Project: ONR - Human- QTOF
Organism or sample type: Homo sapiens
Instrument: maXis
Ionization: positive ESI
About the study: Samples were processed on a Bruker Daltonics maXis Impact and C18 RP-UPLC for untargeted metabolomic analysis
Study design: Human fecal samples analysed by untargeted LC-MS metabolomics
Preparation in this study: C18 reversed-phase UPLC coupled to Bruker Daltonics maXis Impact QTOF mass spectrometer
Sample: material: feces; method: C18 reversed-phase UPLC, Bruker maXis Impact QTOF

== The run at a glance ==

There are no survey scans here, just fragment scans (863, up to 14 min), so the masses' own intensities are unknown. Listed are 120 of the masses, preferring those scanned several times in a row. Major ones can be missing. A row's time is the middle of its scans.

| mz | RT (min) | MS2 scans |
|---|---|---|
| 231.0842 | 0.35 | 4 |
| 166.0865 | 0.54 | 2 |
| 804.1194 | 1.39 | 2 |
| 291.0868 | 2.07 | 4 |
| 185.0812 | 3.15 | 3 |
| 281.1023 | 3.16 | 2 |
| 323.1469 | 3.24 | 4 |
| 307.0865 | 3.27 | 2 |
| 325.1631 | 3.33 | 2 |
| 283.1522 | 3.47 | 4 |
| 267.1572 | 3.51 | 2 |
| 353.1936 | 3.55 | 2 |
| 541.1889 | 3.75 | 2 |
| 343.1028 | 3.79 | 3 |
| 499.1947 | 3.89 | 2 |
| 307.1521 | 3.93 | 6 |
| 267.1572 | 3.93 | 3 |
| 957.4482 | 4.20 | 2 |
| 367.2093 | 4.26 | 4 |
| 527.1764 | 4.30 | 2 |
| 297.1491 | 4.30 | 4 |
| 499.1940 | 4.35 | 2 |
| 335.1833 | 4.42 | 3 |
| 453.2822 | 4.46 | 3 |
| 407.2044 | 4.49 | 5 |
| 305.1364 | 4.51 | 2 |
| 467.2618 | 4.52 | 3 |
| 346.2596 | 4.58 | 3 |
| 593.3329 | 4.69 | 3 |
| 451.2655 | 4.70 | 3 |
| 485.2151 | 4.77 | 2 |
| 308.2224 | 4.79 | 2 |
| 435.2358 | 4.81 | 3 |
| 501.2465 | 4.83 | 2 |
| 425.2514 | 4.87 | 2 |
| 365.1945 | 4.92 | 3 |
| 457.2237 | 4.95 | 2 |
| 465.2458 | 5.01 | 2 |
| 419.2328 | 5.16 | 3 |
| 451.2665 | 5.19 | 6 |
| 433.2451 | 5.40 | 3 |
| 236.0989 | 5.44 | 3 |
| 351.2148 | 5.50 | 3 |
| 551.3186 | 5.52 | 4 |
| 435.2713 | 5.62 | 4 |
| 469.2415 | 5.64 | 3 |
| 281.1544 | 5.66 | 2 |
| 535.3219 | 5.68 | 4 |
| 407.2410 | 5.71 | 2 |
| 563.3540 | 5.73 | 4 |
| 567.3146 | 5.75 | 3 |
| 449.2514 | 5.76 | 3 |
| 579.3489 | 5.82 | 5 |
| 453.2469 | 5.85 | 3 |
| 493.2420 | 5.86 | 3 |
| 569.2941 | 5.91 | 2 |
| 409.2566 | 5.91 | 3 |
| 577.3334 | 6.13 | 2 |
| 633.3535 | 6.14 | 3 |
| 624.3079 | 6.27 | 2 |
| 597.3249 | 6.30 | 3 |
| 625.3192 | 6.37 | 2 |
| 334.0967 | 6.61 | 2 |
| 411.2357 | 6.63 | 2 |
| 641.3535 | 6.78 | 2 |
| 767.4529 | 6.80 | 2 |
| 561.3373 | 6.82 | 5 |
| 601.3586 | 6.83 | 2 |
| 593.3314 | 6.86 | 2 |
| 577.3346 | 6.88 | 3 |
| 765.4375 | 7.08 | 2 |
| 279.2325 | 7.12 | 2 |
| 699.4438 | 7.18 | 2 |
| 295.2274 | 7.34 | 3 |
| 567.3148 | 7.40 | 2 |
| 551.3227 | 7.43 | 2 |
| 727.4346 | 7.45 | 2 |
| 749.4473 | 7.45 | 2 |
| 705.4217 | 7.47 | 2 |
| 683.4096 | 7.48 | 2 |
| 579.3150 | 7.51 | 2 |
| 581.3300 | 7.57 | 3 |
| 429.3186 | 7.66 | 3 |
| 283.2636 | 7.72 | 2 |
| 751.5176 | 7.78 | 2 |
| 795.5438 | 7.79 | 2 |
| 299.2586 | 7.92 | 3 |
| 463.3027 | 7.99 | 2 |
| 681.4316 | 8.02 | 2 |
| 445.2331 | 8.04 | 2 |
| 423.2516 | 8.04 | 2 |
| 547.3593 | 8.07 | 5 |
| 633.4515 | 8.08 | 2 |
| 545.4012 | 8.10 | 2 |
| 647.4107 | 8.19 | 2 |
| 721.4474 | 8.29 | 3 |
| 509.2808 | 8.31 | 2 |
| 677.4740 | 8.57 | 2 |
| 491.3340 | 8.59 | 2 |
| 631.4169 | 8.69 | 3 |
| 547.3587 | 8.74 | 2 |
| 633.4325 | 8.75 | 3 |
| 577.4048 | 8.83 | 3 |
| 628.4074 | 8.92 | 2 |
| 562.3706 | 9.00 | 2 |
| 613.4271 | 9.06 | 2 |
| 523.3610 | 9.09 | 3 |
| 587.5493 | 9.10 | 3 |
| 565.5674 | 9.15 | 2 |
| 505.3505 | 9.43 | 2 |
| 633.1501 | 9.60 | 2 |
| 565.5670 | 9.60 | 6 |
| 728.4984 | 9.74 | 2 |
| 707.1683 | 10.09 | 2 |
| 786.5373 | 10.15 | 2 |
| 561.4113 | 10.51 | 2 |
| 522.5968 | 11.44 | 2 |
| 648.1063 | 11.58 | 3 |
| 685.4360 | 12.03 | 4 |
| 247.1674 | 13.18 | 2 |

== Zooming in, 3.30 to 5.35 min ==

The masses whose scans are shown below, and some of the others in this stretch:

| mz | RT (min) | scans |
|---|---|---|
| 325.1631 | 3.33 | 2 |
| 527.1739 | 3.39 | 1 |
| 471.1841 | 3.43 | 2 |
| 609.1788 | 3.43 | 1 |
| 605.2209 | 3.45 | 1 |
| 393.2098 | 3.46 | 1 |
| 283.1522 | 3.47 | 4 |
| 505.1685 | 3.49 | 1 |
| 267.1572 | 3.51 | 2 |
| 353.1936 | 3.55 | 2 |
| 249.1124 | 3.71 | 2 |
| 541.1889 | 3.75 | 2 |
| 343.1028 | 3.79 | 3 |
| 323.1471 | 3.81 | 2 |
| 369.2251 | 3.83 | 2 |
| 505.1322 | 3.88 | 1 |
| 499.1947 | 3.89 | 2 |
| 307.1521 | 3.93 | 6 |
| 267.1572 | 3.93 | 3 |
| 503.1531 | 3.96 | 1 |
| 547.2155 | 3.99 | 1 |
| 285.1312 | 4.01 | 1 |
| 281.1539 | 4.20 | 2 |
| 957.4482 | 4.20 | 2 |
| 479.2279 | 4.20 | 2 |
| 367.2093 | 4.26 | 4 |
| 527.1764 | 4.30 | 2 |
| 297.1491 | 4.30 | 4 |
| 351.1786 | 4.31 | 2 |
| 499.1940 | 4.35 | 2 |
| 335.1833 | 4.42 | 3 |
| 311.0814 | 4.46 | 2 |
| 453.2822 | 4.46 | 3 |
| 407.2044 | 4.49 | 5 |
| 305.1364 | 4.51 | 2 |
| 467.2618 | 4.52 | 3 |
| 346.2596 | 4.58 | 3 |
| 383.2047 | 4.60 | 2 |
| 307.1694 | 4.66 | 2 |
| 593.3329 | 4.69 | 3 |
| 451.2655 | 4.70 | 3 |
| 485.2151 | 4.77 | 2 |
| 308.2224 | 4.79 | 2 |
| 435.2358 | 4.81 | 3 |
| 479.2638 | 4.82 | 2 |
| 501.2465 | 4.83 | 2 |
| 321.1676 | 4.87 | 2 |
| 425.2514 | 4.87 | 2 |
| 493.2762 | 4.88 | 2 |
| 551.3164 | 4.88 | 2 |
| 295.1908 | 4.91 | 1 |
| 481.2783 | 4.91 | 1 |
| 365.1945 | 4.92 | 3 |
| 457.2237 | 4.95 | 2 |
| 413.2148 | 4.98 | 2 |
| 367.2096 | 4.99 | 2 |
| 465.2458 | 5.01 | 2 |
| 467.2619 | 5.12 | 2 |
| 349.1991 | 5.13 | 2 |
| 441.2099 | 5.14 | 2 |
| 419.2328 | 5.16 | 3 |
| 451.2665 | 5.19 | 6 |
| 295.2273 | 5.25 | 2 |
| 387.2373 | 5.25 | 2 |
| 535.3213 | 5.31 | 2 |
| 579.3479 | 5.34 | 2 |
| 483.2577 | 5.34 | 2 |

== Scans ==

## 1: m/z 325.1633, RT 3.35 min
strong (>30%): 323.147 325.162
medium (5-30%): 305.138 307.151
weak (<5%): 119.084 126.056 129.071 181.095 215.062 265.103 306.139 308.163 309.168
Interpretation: Tentative composition C15H26NaO6+. A better scan would help confirm this.

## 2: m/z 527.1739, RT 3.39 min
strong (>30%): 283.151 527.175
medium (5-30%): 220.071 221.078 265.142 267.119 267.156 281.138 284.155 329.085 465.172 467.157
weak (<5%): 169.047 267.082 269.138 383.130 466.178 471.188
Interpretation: C22H32NaO13+; most likely C22H32O13 as [M+Na]+. No structure assigned. Confidence 0.74.
Ranked candidates for C22H32O13 [M+Na]+:
- COc1cc(CC(O)CO)ccc1OC1OC(COC(=O)CC(C)(O)CC(=O)O)C(O)C(O)C1O (in silico) 0.10
- none of these 0.90
Peak assignments:
- 169.047 C6H10NaO4+
- 220.071 C10H13NaO4+•
- 221.078 C10H14NaO4+
- 265.142 C13H22NaO4+
- 269.138 C14H21O5+
- 283.151 C13H24NaO5+
- 329.085 C12H18NaO9+ (C10H14O4 lost)
- 467.157 C22H27O11+
- 527.175 C22H32NaO13+ precursor

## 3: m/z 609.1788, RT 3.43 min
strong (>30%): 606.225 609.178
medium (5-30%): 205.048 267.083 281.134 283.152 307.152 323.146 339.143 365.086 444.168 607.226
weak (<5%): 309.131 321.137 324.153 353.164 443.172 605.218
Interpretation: C26H34NaO15+; most likely C26H34O15 as [M+Na]+. No structure assigned.

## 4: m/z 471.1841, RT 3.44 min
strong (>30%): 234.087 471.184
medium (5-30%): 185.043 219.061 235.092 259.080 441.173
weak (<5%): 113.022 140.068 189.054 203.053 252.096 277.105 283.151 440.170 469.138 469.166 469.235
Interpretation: C20H32NaO11+; most likely C20H32O11 as [M+Na]+. No structure assigned. A better scan would help confirm this. Confidence 0.87.
Ranked candidates for C20H32O11 [M+Na]+:
- COc1cc(OC(CO)COC2OC(CO)C(O)C(O)C2O)c(OC)cc1CCCO 0.25
- COc1cc(CCCO)cc(OC)c1OC(CO)COC1OC(CO)C(O)C(O)C1O (in silico) 0.11
- none of these 0.64
Peak assignments:
- 113.022 C3H6NaO3+
- 185.043 C6H10NaO5+
- 203.053 C6H12NaO6+
- 234.087 C11H15NaO4+•
- 259.080 C9H16NaO7+
- 277.105 C13H18NaO5+ (C7H14O6 lost)
- 441.173 C19H30NaO10+ (CH2O lost)
- 471.184 C20H32NaO11+ precursor

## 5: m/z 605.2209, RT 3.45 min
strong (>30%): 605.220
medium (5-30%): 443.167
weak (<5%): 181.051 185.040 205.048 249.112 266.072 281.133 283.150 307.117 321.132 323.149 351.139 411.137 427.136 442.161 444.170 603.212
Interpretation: C28H38NaO13+; most likely C28H38O13 as [M+Na]+. No structure assigned.

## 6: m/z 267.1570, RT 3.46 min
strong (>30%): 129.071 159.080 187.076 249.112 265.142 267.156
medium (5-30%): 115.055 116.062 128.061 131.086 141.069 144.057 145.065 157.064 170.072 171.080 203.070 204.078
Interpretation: No annotation.

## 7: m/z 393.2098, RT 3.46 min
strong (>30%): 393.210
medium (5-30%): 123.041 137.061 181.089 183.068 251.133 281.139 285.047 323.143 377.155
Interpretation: Tentative composition C16H34NaO9+. This ion alone may not settle the call.

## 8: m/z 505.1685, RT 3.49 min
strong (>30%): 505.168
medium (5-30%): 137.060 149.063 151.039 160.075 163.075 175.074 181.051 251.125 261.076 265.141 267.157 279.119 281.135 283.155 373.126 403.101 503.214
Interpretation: Tentative composition C23H30NaO11+.

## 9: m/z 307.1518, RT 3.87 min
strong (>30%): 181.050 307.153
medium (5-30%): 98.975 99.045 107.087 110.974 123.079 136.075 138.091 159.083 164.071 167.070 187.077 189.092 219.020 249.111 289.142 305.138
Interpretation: Tentative composition C15H24NaO5+. Confidence 0.66.
Peak assignments:
- 99.045 C5H7O2+
- 107.087 C8H11+
- 167.070 C9H11O3+ (C6H13NaO2 lost)
- 181.050 C9H9O4+
- 189.092 C12H13O2+
- 249.111 C12H18NaO4+ (C3H6O lost)
- 289.142 C15H22NaO4+ (H2O lost)
- 307.153 C15H24NaO5+ precursor

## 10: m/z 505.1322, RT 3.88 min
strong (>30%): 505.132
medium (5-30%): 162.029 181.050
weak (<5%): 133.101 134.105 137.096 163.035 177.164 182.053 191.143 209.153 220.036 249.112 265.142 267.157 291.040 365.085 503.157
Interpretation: C22H26NaO12+; most likely C22H26O12 as [M+Na]+. No structure assigned. Confidence 0.96. Likely class: Tannins.
Ranked candidates for C22H26O12 [M+Na]+:
- COc1cc(OC2OC(COC(=O)c3cc(OC)c(O)c(OC)c3)C(O)C(O)C2O)ccc1O 0.24
- 4-Hydroxy-2-methoxyphenol 1-O-(6-O-syringoyl)glucoside, COc1cc(O)ccc1OC1OC(COC(=O)c2cc(OC)c(O)c(OC)c2)C(O)C(O)C1O 0.22
- none of these 0.54
Peak assignments:
- 133.101 C10H13+
- 137.096 C9H13O+
- 162.029 C7H7NaO3+•
- 177.164 C13H21+
- 181.050 C9H9O4+
- 191.143 C13H19O+
- 209.153 C13H21O2+
- 249.112 C14H17O4+
- 365.085 C15H18NaO9+ (C7H8O3 lost)
- 505.132 C22H26NaO12+ precursor

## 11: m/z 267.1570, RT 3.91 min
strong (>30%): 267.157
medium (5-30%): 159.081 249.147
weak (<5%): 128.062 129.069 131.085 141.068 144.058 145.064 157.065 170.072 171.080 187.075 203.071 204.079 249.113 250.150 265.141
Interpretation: Tentative composition C13H24NaO4+. A better scan would help confirm this.

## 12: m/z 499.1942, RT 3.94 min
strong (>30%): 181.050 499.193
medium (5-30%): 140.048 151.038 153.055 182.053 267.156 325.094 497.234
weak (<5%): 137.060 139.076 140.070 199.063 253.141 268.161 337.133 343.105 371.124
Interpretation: Tentative composition C25H32NaO9+. The call may need more than this one scan. Confidence 0.56.
Peak assignments:
- 151.038 C6H8NaO3+
- 153.055 C8H9O3+
- 181.050 C9H9O4+
- 253.141 C12H22NaO4+
- 267.156 C13H24NaO4+
- 499.193 C25H32NaO9+ precursor

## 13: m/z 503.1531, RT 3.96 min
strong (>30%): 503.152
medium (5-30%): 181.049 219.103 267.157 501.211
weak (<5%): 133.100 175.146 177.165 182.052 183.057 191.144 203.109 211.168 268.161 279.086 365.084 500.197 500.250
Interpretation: C23H28NaO11+; most likely C23H28O11 as [M+Na]+. No structure assigned.

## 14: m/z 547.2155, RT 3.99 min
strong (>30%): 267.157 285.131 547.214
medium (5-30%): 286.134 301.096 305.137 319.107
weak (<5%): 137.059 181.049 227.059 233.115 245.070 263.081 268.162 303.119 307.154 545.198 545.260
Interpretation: Tentative composition C26H36NaO11+. A better scan would help confirm this. Confidence 0.80.
Peak assignments:
- 137.059 C8H9O2+
- 233.115 C12H18NaO3+
- 267.157 C13H24NaO4+
- 285.131 C12H22NaO6+
- 305.137 C15H22NaO5+
- 307.154 C17H23O5+
- 547.214 C26H36NaO11+ precursor

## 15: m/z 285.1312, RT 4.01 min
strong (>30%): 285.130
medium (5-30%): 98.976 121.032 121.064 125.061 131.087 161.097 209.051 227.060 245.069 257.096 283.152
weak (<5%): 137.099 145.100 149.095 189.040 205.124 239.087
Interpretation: Ion formula C12H22NaO6+; adduct and structure open. This ion alone may not settle the call.

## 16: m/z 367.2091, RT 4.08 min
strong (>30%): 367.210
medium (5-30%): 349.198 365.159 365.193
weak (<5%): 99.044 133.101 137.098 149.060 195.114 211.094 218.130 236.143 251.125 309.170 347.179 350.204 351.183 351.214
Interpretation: Tentative composition C18H32NaO6+.

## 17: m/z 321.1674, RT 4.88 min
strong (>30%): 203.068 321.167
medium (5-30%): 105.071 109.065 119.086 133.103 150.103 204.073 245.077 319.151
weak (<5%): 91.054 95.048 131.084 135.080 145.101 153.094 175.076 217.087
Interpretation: Tentative composition C16H26NaO5+. Confidence 0.66.
Ranked candidates for C16H26O5 [M+Na]+:
- Artemether, COC1OC2OC3(C)CCC4C(C)CCC(C1C)C24OO3 0.36
- CCOC1CC2CCC(C)C3CCC4(C)OOC23C(O1)O4 0.05
- none of these 0.59
Peak assignments:
- 91.054 C7H7+
- 105.071 C8H9+
- 109.065 C7H9O+
- 119.086 C9H11+
- 135.080 C9H11O+ (C7H15NaO4 lost)
- 145.101 C11H13+
- 175.076 C11H11O2+
- 203.068 C10H12NaO3+ (C6H14O2 lost)
- 321.167 C16H26NaO5+ precursor

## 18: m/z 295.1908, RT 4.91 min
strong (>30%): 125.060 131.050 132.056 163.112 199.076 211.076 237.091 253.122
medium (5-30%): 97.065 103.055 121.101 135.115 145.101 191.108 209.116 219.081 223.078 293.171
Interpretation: Ion formula C17H27O4+; adduct and structure open. A better scan would help confirm this.

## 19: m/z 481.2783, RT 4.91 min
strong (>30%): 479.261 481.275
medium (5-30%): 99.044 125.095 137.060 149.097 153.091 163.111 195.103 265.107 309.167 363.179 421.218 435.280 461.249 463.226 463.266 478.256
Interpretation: Low-mass fragments fit 137.060 C8H9O2+, 99.044 C5H7O2+.

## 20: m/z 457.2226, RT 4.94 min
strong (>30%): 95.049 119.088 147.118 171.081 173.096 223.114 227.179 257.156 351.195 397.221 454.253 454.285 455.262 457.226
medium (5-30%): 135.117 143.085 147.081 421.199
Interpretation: Ion formula C26H33O7+; adduct and structure open.

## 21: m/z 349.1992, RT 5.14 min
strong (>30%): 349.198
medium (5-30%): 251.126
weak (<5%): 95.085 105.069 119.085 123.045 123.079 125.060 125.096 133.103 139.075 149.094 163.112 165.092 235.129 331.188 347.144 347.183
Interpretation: Tentative composition C18H30NaO5+. Confidence 0.53.
Ranked candidates for C18H30O5 [M+Na]+:
- CC1CCC2C(C)C(CCCO)OC3OC4(C)CCC1C32OO4 0.15
- CC(O)CC1OC2OC3(C)CCC4C(C)CCC(C1C)C24OO3 0.06
- none of these 0.79
Peak assignments:
- 95.085 C7H11+
- 105.069 C8H9+
- 119.085 C9H11+
- 123.045 C7H7O2+
- 125.060 C7H9O2+
- 125.096 C8H13O+
- 149.094 C8H14NaO+
- 163.112 C11H15O+ (C7H15NaO4 lost)
- 165.092 C10H13O2+ (C8H17NaO3 lost)
- 251.126 C12H20NaO4+ (C6H10O lost)
- 331.188 C18H28NaO4+ (H2O lost)
- 349.198 C18H30NaO5+ precursor

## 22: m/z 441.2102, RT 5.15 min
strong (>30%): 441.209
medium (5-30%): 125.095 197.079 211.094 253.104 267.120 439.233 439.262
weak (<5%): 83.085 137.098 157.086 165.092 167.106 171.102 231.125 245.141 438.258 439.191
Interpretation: Ion formula C20H34NaO9+; adduct and structure open. Confidence 0.98.
Peak assignments:
- 83.085 C6H11+
- 125.095 C8H13O+
- 157.086 C8H13O3+
- 165.092 C10H13O2+
- 171.102 C9H15O3+
- 197.079 C8H14NaO4+
- 211.094 C9H16NaO4+
- 253.104 C11H18NaO5+ (C9H16O4 lost)
- 441.209 C20H34NaO9+ precursor

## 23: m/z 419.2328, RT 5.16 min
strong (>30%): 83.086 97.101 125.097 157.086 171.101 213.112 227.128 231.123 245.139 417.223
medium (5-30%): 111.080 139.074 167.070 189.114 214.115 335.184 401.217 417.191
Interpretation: Low-mass fragments fit 171.101 C9H15O3+, 111.080 C7H11O+, 97.101 C7H13+, 83.086 C6H11+.

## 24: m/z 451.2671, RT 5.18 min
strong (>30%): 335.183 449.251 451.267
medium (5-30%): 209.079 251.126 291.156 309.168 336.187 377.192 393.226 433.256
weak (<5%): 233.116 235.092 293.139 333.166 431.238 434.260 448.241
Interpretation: Tentative composition C23H40NaO7+. Confidence 0.59.
Peak assignments:
- 209.079 C9H14NaO4+
- 233.116 C12H18NaO3+
- 251.126 C12H20NaO4+
- 309.168 C15H26NaO5+ (C8H14O2 lost)
- 335.183 C17H28NaO5+ (C6H12O2 lost)
- 393.226 C20H34NaO6+ (C3H6O lost)
- 433.256 C23H38NaO6+ (H2O lost)
- 451.267 C23H40NaO7+ precursor

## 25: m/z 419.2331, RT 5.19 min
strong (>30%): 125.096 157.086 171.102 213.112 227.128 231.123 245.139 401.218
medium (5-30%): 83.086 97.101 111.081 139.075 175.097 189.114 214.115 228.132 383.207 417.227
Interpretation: Tentative formulas, best first: C18H35N4O5S+ 0.11. Low-mass fragments fit 171.102 C9H15O3+, 157.086 C8H13O3+, 125.096 C8H13O+, 111.081 C7H11O+, 97.101 C7H13+, 83.086 C6H11+.

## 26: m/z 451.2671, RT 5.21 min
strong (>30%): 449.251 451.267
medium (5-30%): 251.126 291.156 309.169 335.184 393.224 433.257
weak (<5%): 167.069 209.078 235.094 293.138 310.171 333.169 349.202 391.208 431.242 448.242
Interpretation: Tentative composition C23H40NaO7+.

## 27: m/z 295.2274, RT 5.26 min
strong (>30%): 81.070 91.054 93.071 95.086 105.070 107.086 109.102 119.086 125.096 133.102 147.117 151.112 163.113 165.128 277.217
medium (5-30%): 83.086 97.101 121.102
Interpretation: C18H31O3+; most likely C18H30O3 as [M+H]+. No structure assigned. Confidence 0.94. Likely class: Fatty Acyls.
Peak assignments:
- 81.070 C6H9+
- 83.086 C6H11+
- 91.054 C7H7+
- 95.086 C7H11+
- 97.101 C7H13+ (C11H18O3 lost)
- 105.070 C8H9+ (C10H22O3 lost)
- 107.086 C8H11+ (C10H20O3 lost)
- 109.102 C8H13+ (C10H18O3 lost)
- 119.086 C9H11+ (C9H20O3 lost)
- 121.102 C9H13+ (C9H18O3 lost)
- 125.096 C8H13O+ (C10H18O2 lost)
- 133.102 C10H13+ (C8H18O3 lost)
- 147.117 C11H15+ (C7H16O3 lost)
- 151.112 C10H15O+ (C8H16O2 lost)
- 163.113 C11H15O+ (C7H16O2 lost)
- 165.128 C11H17O+ (C7H14O2 lost)
- 277.217 C18H29O2+ (H2O lost)

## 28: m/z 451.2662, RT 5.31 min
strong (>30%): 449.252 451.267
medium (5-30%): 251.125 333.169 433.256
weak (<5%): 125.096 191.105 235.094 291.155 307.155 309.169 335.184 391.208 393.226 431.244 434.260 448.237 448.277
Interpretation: Tentative composition C23H40NaO7+. A better scan would help confirm this.

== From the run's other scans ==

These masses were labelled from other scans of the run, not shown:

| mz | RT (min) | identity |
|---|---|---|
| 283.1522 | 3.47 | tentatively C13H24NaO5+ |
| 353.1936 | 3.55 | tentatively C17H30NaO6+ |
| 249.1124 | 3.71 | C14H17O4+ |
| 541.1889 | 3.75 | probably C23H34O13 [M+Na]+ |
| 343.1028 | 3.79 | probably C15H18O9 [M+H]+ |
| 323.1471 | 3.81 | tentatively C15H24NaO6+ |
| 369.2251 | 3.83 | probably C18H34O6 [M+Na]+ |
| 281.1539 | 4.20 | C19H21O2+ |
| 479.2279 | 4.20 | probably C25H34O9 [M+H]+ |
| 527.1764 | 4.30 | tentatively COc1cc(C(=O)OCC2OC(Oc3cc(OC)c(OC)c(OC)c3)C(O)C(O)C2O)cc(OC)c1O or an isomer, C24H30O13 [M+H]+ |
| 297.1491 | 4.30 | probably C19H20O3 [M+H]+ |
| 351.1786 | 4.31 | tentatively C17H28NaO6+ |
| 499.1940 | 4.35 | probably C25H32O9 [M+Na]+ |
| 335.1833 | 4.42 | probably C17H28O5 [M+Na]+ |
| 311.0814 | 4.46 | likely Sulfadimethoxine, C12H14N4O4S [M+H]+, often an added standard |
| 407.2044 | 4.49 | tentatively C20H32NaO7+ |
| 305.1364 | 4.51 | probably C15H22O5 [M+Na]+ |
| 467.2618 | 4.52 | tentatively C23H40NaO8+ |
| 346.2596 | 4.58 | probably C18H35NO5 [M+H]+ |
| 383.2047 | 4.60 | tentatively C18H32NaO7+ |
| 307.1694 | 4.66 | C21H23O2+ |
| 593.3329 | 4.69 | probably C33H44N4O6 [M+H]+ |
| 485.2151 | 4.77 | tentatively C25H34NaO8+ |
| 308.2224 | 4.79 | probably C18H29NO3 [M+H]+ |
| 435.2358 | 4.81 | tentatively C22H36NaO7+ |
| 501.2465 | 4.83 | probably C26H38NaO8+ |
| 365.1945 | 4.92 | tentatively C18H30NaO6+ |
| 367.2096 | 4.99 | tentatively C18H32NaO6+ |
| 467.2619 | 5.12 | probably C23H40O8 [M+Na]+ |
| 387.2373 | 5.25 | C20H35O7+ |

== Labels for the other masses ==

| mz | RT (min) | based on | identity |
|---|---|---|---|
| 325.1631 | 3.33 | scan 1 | tentatively C15H26NaO6+ |
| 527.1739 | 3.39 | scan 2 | probably C22H32O13 [M+Na]+ |
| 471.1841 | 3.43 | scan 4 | probably C20H32O11 [M+Na]+ |
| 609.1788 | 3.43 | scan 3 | probably C26H34O15 [M+Na]+ |
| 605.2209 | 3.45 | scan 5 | probably C28H38O13 [M+Na]+ |
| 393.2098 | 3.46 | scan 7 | tentatively C16H34NaO9+ |
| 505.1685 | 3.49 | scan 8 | tentatively C23H30NaO11+ |
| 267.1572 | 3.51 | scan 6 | unknown |
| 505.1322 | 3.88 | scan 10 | probably C22H26O12 [M+Na]+ |
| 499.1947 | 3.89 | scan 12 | tentatively C25H32NaO9+ |
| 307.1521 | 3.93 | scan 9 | tentatively C15H24NaO5+ |
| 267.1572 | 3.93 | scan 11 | tentatively C13H24NaO4+ |
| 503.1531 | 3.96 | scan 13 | probably C23H28O11 [M+Na]+ |
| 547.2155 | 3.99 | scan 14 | tentatively C26H36NaO11+ |
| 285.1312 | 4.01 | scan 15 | probably C12H22NaO6+ |
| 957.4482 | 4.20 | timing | probably [2M+H]+ of the molecule that gives 479.2279 (C25H34O9) |
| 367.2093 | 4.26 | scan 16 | tentatively C18H32NaO6+ |
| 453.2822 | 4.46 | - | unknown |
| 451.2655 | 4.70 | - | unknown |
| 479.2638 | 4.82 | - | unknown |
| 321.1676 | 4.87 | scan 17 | tentatively C16H26NaO5+ |
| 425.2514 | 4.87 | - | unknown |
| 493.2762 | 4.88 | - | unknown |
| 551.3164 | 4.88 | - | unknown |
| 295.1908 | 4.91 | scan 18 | probably C17H27O4+ |
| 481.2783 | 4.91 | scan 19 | unknown |
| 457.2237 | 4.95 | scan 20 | probably C26H33O7+ |
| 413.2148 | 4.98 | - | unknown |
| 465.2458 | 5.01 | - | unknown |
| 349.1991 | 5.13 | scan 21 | tentatively C18H30NaO5+ |
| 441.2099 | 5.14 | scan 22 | C20H34NaO9+ |
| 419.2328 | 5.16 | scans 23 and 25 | unknown |
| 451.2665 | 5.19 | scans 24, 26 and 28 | tentatively C23H40NaO7+ |
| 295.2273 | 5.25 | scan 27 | probably C18H30O3 [M+H]+ |
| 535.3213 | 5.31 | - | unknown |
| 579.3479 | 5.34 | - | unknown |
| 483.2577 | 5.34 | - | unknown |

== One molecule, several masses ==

- At 4.20 min, 2 masses probably come from one molecule, C25H34O9: 479.2279 [M+H]+ and 957.4482 [2M+H]+.